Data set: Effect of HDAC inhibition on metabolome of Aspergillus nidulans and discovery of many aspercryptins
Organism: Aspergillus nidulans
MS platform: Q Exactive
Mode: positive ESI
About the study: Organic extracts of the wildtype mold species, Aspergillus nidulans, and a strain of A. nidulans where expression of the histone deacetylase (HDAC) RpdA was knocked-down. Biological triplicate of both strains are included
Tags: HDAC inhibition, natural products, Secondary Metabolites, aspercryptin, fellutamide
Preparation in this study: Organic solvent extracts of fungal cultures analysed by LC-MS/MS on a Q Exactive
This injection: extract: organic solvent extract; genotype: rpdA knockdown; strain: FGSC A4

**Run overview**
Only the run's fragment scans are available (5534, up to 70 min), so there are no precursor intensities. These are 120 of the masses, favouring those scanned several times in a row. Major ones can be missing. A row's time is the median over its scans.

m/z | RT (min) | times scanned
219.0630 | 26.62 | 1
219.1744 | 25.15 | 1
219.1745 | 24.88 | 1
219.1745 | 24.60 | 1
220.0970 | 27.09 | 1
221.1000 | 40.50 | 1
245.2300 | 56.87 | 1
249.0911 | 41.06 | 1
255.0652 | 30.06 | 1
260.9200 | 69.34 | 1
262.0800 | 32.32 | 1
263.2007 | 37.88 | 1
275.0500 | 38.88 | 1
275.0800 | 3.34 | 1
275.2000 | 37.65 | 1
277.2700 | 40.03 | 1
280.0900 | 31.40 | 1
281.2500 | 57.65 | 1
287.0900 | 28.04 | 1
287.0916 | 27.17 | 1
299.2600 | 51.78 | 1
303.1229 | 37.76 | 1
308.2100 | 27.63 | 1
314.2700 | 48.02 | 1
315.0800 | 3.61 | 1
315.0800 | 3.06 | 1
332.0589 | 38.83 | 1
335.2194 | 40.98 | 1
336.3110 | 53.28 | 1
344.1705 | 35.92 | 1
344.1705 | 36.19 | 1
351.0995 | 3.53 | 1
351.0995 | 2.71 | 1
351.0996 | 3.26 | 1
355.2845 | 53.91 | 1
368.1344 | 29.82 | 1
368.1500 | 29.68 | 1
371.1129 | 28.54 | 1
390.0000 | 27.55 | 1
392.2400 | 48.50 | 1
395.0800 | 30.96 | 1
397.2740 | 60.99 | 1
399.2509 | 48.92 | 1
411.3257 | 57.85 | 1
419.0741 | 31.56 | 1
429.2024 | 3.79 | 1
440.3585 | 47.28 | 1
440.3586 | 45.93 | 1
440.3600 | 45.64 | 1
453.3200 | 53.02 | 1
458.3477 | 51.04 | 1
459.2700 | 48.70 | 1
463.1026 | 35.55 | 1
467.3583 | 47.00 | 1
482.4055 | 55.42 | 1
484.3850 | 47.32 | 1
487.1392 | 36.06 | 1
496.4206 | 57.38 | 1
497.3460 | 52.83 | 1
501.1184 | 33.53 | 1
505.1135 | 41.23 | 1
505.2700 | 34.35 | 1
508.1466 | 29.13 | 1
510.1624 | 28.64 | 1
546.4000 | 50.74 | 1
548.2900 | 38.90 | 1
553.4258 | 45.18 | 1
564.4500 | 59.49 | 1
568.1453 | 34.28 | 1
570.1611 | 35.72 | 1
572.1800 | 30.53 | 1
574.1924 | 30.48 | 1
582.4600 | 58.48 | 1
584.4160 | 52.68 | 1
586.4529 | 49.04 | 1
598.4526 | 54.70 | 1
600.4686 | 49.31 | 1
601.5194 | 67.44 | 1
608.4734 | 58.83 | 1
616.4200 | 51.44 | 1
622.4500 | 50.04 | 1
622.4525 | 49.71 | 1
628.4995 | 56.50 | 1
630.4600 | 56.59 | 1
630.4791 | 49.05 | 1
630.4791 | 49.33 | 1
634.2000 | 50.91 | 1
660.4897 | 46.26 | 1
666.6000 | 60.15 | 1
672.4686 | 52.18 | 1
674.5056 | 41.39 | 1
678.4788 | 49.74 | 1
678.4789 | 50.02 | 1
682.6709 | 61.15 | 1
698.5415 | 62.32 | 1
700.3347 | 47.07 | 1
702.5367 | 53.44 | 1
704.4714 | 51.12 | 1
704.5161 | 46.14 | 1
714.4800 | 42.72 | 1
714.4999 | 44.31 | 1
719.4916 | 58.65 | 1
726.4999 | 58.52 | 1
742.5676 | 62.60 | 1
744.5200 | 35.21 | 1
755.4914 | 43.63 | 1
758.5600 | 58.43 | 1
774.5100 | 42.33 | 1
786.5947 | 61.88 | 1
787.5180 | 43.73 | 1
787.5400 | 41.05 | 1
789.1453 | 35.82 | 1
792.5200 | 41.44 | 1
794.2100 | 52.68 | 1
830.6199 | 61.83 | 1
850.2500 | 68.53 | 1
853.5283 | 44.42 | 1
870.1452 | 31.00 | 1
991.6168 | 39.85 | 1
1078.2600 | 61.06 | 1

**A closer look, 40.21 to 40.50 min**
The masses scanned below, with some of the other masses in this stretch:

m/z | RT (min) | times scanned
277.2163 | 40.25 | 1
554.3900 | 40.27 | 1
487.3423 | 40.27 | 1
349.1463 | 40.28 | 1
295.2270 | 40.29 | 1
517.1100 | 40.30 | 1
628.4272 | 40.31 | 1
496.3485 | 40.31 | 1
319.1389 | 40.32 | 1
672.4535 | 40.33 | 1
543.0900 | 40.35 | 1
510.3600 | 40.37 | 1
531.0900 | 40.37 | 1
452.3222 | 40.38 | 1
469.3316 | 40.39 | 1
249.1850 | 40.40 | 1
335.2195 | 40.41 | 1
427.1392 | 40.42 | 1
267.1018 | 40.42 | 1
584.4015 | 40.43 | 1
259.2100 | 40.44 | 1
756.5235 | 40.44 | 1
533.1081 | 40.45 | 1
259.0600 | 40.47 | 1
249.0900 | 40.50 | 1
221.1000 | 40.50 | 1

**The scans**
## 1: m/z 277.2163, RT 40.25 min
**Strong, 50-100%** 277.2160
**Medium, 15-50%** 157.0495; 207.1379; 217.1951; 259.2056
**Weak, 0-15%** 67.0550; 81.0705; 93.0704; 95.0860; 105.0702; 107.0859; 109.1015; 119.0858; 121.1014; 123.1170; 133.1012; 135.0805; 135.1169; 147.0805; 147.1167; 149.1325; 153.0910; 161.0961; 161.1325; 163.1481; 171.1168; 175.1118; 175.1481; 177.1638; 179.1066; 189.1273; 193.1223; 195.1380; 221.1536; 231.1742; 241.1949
The ion is C18H29O2+.
Peak assignments: 277.2160 = precursor; 259.2056 = C18H27O+ loss of H2O; 241.1949 = C18H25+ loss of 2 H2O; 231.1742 = C16H23O+ loss of C2H6O; 221.1536 = C14H21O2+ loss of C4H8; 217.1951 = C16H25+ loss of C2H4O2; 207.1379 = C13H19O2+ loss of C5H10; 195.1380 = C12H19O2+ loss of C6H10; 193.1223 = C12H17O2+ loss of C6H12; 189.1273 = C13H17O+ loss of C5H12O; 179.1066 = C11H15O2+ loss of C7H14; 177.1638 = C13H21+ loss of C5H8O2; 175.1481 = C13H19+ loss of C5H10O2; 175.1118 = C12H15O+ loss of C6H14O; 163.1481 = C12H19+ loss of C6H10O2; 161.1325 = C12H17+ loss of C6H12O2; 161.0961 = C11H13O+ loss of C7H16O; 153.0910 = C9H13O2+ loss of C9H16; 149.1325 = C11H17+ loss of C7H12O2; 147.1167 = C11H15+ loss of C7H14O2; 147.0805 = C10H11O+ loss of C8H18O; 135.1169 = C10H15+ loss of C8H14O2; 135.0805 = C9H11O+ loss of C9H18O; 133.1012 = C10H13+ loss of C8H16O2; 123.1170 = C9H15+ loss of C9H14O2; 121.1014 = C9H13+ loss of C9H16O2; 119.0858 = C9H11+ loss of C9H18O2; 109.1015 = C8H13+ loss of C10H16O2; 107.0859 = C8H11+ loss of C10H18O2; 105.0702 = C8H9+ loss of C10H20O2; 95.0860 = C7H11+ loss of C11H18O2; 93.0704 = C7H9+ loss of C11H20O2; 81.0705 = C6H9+ loss of C12H20O2; 67.0550 = C5H7+

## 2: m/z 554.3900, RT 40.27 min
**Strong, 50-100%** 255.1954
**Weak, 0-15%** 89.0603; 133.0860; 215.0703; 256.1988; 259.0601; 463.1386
Tentative composition C27H56NO10+. The call may need more than this one scan.
Peak assignments: 255.1954 = C15H27O3+; 215.0703 = C13H11O3+; 133.0860 = C6H13O3+; 89.0603 = C4H9O2+

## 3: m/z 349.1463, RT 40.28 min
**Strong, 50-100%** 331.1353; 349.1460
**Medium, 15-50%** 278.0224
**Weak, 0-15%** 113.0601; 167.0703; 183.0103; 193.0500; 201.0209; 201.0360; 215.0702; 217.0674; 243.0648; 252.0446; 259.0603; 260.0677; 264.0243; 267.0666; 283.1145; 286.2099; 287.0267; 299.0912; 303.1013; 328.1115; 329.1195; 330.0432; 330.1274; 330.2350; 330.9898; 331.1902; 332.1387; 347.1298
Candidate ion formulas, none certain: C19H22FO5+, score 0.20.

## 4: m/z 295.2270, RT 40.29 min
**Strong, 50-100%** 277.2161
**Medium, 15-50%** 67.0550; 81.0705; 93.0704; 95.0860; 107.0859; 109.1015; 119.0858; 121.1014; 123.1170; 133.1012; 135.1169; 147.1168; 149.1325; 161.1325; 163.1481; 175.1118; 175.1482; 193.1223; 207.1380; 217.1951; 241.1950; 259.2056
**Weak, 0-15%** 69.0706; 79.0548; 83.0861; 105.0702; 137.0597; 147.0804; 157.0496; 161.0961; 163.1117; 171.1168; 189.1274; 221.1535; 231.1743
The ion is C18H31O3+.
Peak assignments: 277.2161 = C18H29O2+ loss of H2O; 259.2056 = C18H27O+ loss of 2 H2O; 241.1950 = C18H25+ loss of 3 H2O; 231.1743 = C16H23O+; 221.1535 = C14H21O2+ loss of C4H10O; 217.1951 = C16H25+ loss of C2H6O3; 207.1380 = C13H19O2+ loss of C5H12O; 193.1223 = C12H17O2+ loss of C6H14O; 175.1482 = C13H19+ loss of C5H12O3; 163.1481 = C12H19+ loss of C6H12O3; 163.1117 = C11H15O+ loss of C7H16O2; 161.1325 = C12H17+ loss of C6H14O3; 161.0961 = C11H13O+; 149.1325 = C11H17+ loss of C7H14O3; 147.1168 = C11H15+ loss of C7H16O3; 147.0804 = C10H11O+; 137.0597 = C8H9O2+ loss of C10H22O; 135.1169 = C10H15+ loss of C8H16O3; 133.1012 = C10H13+ loss of C8H18O3; 123.1170 = C9H15+ loss of C9H16O3; 121.1014 = C9H13+ loss of C9H18O3; 119.0858 = C9H11+ loss of C9H20O3; 109.1015 = C8H13+ loss of C10H18O3; 107.0859 = C8H11+ loss of C10H20O3; 105.0702 = C8H9+ loss of C10H22O3; 95.0860 = C7H11+; 93.0704 = C7H9+; 83.0861 = C6H11+; 81.0705 = C6H9+; 79.0548 = C6H7+; 69.0706 = C5H9+; 67.0550 = C5H7+

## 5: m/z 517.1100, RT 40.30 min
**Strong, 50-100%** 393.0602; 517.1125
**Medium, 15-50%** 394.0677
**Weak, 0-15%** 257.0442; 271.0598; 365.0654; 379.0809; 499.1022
Ion C28H21O10+, likely [M+H]+ of C28H20O10; structure open.
Peak assignments: 517.1125 = precursor; 394.0677 = C21H14O8+•; 393.0602 = C21H13O8+ loss of C7H8O2; 379.0809 = C21H15O7+ loss of C7H6O3; 365.0654 = C20H13O7+ loss of C8H8O3

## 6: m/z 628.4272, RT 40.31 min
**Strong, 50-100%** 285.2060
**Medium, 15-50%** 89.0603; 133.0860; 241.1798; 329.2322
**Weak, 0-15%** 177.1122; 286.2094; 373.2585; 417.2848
Ion C30H62NO12+, likely [M+NH4]+ of C30H58O12; structure open.
Peak assignments: 329.2322 = C18H33O5+; 285.2060 = C16H29O4+; 241.1798 = C14H25O3+; 177.1122 = C8H17O4+; 133.0860 = C6H13O3+; 89.0603 = C4H9O2+
Possible structures for C30H58O12 [M+NH4]+ (probability): O=C(O)CCCCCCCCCCCCC(=O)OCCOCCOCCOCCOCCOCCOCCOCCO (in silico) (0.16); something else (0.84)

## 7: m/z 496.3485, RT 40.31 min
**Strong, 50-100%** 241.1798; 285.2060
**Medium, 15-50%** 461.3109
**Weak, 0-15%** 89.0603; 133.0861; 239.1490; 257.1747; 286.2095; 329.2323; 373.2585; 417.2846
Ion C24H50NO9+, likely [M+NH4]+ of C24H46O9; structure open. Some main peaks are unassigned, so the spectrum may be mixed.

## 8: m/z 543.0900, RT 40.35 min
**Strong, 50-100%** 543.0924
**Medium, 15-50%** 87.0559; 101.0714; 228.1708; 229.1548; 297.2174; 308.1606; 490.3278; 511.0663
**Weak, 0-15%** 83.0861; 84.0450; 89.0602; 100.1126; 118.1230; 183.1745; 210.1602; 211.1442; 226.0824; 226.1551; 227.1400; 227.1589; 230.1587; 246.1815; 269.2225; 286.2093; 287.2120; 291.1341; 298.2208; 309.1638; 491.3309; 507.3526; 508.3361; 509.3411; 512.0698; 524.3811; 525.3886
Precursor loses CH4O to 511.0663. Fragments with one fitting formula: 118.1230 C6H16NO+, 101.0714 C4H9N2O+, 100.1126 C6H14N+, 87.0559 C3H7N2O+, 84.0450 C4H6NO+, 83.0861 C6H11+. Possible markers: 84.0450 (glutamate or glutamine fragment).

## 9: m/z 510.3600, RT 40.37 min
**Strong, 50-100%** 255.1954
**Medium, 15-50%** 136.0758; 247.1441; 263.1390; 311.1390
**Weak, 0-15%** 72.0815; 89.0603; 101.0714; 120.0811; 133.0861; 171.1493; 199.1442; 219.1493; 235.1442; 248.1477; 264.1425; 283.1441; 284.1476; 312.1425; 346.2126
Fragments with one fitting formula: 120.0811 C8H10N+, 101.0714 C4H9N2O+, 72.0815 C4H10N+.

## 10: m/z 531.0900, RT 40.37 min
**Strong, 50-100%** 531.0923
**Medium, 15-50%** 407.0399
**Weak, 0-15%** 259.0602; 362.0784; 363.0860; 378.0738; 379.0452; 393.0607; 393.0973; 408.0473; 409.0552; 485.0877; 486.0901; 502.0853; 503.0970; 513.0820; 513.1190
Precursor loses H2O to 513.0820, CO to 503.0970. Candidate ion formulas, none certain: C26H20NaO11+, score 0.55; C28H19O11+, score 0.34; C22H24ClO13+, score 0.08. Top candidate: [M+Na]+ of C26H20O11. Assuming C26H20NaO11+: fragments: 513.0820 C26H18NaO10+, 503.0970 C25H20NaO10+, 485.0877 C25H18NaO9+, 259.0602 C14H11O5+.

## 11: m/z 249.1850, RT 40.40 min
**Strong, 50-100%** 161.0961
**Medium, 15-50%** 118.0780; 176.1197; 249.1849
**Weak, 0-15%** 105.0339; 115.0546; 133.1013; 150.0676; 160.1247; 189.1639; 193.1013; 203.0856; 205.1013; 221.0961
The ion is C16H25O2+.
Peak assignments: 249.1849 = precursor; 189.1639 = C14H21+ loss of C2H4O2; 176.1197 = C12H16O+•; 161.0961 = C11H13O+ loss of C5H12O; 160.1247 = C12H16+•; 150.0676 = C9H10O2+•; 133.1013 = C10H13+ loss of C6H12O2; 118.0780 = C9H10+•; 115.0546 = C9H7+; 105.0339 = C7H5O+ loss of C9H20O

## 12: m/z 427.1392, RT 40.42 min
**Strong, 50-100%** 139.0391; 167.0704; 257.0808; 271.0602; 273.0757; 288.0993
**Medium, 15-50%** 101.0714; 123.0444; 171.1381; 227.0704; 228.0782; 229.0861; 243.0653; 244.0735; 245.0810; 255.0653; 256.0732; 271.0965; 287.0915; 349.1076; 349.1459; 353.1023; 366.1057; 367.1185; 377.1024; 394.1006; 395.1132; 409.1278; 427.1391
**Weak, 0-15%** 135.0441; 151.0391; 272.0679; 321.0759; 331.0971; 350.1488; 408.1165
The ion is C23H23O8+.
Peak assignments: 427.1391 = precursor; 409.1278 = C23H21O7+ loss of H2O; 395.1132 = C22H19O7+ loss of CH4O; 377.1024 = C22H17O6+; 367.1185 = C21H19O6+ loss of C2H4O2; 353.1023 = C20H17O6+ loss of C3H6O2; 349.1459 = C22H21O4+ loss of CH2O4; 349.1076 = C21H17O5+ loss of C2H6O3; 331.0971 = C21H15O4+; 321.0759 = C19H13O5+ loss of C4H10O3; 288.0993 = C16H16O5+•; 287.0915 = C16H15O5+ loss of C7H8O3; 273.0757 = C15H13O5+ loss of C8H10O3; 272.0679 = C15H12O5+•; 271.0965 = C16H15O4+ loss of C7H8O4; 271.0602 = C15H11O5+ loss of C8H12O3; 257.0808 = C15H13O4+ loss of C8H10O4; 256.0732 = C15H12O4+•; 255.0653 = C15H11O4+ loss of C8H12O4; 245.0810 = C14H13O4+ loss of C9H10O4; 244.0735 = C14H12O4+•; 243.0653 = C14H11O4+ loss of C9H12O4; 229.0861 = C14H13O3+ loss of C9H10O5; 228.0782 = C14H12O3+•; 227.0704 = C14H11O3+; 167.0704 = C9H11O3+; 151.0391 = C8H7O3+; 139.0391 = C7H7O3+; 135.0441 = C8H7O2+; 123.0444 = C7H7O2+

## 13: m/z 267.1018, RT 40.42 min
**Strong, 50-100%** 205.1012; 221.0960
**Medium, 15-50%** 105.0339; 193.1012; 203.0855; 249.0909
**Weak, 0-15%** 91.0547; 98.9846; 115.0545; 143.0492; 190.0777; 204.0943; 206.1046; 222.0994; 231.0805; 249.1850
The ion is C17H15O3+. Likely class: Dihydrofurans.
Peak assignments: 249.0909 = C17H13O2+ loss of H2O; 231.0805 = C17H11O+ loss of 2 H2O; 221.0960 = C16H13O+ loss of CH2O2; 205.1012 = C16H13+ loss of CH2O3; 203.0855 = C16H11+ loss of CH2O2 + H2O; 193.1012 = C15H13+ loss of C2H2O3; 143.0492 = C10H7O+ loss of C7H8O2; 115.0545 = C9H7+ loss of C8H8O3; 105.0339 = C7H5O+ loss of C10H10O2; 91.0547 = C7H7+ loss of C10H8O3

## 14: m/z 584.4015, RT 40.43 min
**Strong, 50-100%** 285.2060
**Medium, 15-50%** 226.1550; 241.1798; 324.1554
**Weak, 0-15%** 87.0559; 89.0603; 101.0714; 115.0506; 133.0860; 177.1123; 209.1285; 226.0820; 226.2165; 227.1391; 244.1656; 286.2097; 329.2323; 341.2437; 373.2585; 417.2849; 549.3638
Ion C29H54N5O7+, likely [M+H]+ of C29H53N5O7; structure open. Likely class: Carboxylic acids and derivatives.
Peak assignments: 549.3638 = C29H49N4O6+ loss of H2O + NH3; 417.2849 = C22H41O7+ loss of C7H13N5; 373.2585 = C20H37O6+; 341.2437 = C18H33N2O4+; 329.2323 = C18H33O5+; 324.1554 = C15H22N3O5+; 285.2060 = C16H29O4+; 244.1656 = C11H22N3O3+; 241.1798 = C14H25O3+; 227.1391 = C11H19N2O3+; 226.1550 = C11H20N3O2+; 209.1285 = C11H17N2O2+; 115.0506 = C4H7N2O2+; 101.0714 = C4H9N2O+
Possible structures for C29H53N5O7 [M+H]+ (probability): CCCCCCCCCCCC(O)CC(=O)NC(CC(N)=O)C(=O)NC(CCC(N)=O)C(=O)NC(C=O)CC(C)C (0.32); something else (0.68)

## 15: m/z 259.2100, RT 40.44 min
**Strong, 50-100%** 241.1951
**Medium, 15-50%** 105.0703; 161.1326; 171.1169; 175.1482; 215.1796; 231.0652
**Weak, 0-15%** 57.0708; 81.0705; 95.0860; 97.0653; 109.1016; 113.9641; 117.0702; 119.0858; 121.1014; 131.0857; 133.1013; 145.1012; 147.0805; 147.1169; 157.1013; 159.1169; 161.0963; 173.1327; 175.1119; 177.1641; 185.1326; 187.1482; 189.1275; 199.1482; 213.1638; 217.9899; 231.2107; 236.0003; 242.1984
No confident match or formula.

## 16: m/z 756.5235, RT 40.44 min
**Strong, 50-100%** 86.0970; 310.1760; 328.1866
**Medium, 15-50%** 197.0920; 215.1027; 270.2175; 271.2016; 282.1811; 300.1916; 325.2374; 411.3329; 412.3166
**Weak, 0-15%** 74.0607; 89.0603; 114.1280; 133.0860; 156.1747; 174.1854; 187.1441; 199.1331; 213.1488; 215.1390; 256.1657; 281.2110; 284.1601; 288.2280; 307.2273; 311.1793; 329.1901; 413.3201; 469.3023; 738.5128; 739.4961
Fragments with one fitting formula: 174.1854 C10H24NO+, 114.1280 C7H16N+, 89.0603 C4H9O2+, 86.0970 C5H12N+. Possible markers: 86.0970 (leucine or isoleucine immonium).

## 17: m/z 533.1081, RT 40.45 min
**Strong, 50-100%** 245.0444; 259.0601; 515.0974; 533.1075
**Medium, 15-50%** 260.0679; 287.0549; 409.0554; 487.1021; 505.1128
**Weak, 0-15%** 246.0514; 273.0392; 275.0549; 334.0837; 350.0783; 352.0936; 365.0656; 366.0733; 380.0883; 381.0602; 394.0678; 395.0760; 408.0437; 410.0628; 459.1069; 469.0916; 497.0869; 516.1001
Ion C28H21O11+, likely [M+H]+ of C28H20O11; structure open.
Peak assignments: 533.1075 = precursor; 515.0974 = C28H19O10+ loss of H2O; 505.1128 = C27H21O10+ loss of CO; 497.0869 = C28H17O9+ loss of 2 H2O; 487.1021 = C27H19O9+ loss of CH2O2; 469.0916 = C27H17O8+ loss of CH2O2 + H2O; 459.1069 = C26H19O8+ loss of C2H2O3; 410.0628 = C21H14O9+•; 409.0554 = C21H13O9+ loss of C7H8O2; 395.0760 = C21H15O8+ loss of C7H6O3; 381.0602 = C20H13O8+ loss of C8H8O3; 366.0733 = C20H14O7+•; 365.0656 = C20H13O7+ loss of C8H8O4; 350.0783 = C20H14O6+•; 287.0549 = C15H11O6+; 260.0679 = C14H12O5+•; 259.0601 = C14H11O5+; 245.0444 = C13H9O5+
Possible structures for C28H20O11 [M+H]+ (probability): CC1CC(=O)c2c(cc3c(-c4c(O)cc(O)c5c(O)c6c(=O)cc(CO)oc6cc45)c(O)cc(O)c3c2O)O1 (0.16); something else (0.84)

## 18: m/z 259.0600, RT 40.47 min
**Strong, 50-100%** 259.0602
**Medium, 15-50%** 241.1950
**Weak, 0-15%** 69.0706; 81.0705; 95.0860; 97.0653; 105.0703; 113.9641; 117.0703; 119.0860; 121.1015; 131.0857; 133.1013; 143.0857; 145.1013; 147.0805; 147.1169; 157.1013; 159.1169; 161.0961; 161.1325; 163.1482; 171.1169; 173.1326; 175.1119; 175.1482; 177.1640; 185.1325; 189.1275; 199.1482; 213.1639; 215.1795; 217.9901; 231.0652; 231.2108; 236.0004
Precursor loses CO to 231.0652. Fragments with one fitting formula: 117.0703 C9H9+, 105.0703 C8H9+, 97.0653 C6H9O+.

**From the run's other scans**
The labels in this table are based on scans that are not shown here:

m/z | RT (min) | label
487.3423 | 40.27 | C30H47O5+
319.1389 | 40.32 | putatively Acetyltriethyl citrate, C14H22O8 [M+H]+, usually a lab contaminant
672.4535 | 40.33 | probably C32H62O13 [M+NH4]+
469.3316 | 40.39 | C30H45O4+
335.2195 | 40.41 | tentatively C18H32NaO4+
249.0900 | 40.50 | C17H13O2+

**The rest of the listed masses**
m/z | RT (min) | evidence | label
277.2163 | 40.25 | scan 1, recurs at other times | C18H29O2+ (perhaps background, or a peak's tail)
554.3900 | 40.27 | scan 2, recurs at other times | tentatively C27H56NO10+ (perhaps background, or a peak's tail)
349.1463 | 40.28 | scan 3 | unknown
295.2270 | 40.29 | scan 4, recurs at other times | C18H31O3+ (perhaps background, or a peak's tail)
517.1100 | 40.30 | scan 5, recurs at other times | probably C28H20O10 [M+H]+ (perhaps background, or a peak's tail)
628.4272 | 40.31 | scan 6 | probably C30H58O12 [M+NH4]+
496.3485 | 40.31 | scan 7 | probably C24H46O9 [M+NH4]+ (the spectrum may be mixed)
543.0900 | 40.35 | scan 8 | unknown
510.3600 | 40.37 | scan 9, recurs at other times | unknown (perhaps background, or a peak's tail)
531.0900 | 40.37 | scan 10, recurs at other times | unknown (perhaps background, or a peak's tail)
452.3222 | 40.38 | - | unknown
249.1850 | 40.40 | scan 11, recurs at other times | C16H25O2+ (perhaps background, or a peak's tail)
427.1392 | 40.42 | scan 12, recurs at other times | C23H23O8+ (perhaps background, or a peak's tail)
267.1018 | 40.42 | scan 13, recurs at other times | C17H15O3+ (perhaps background, or a peak's tail)
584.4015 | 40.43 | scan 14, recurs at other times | probably C29H53N5O7 [M+H]+ (perhaps background, or a peak's tail)
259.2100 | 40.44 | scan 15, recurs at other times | unknown (perhaps background, or a peak's tail)
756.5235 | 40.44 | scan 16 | unknown
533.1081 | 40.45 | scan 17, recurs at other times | probably C28H20O11 [M+H]+ (perhaps background, or a peak's tail)
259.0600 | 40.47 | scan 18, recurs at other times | unknown (perhaps background, or a peak's tail)
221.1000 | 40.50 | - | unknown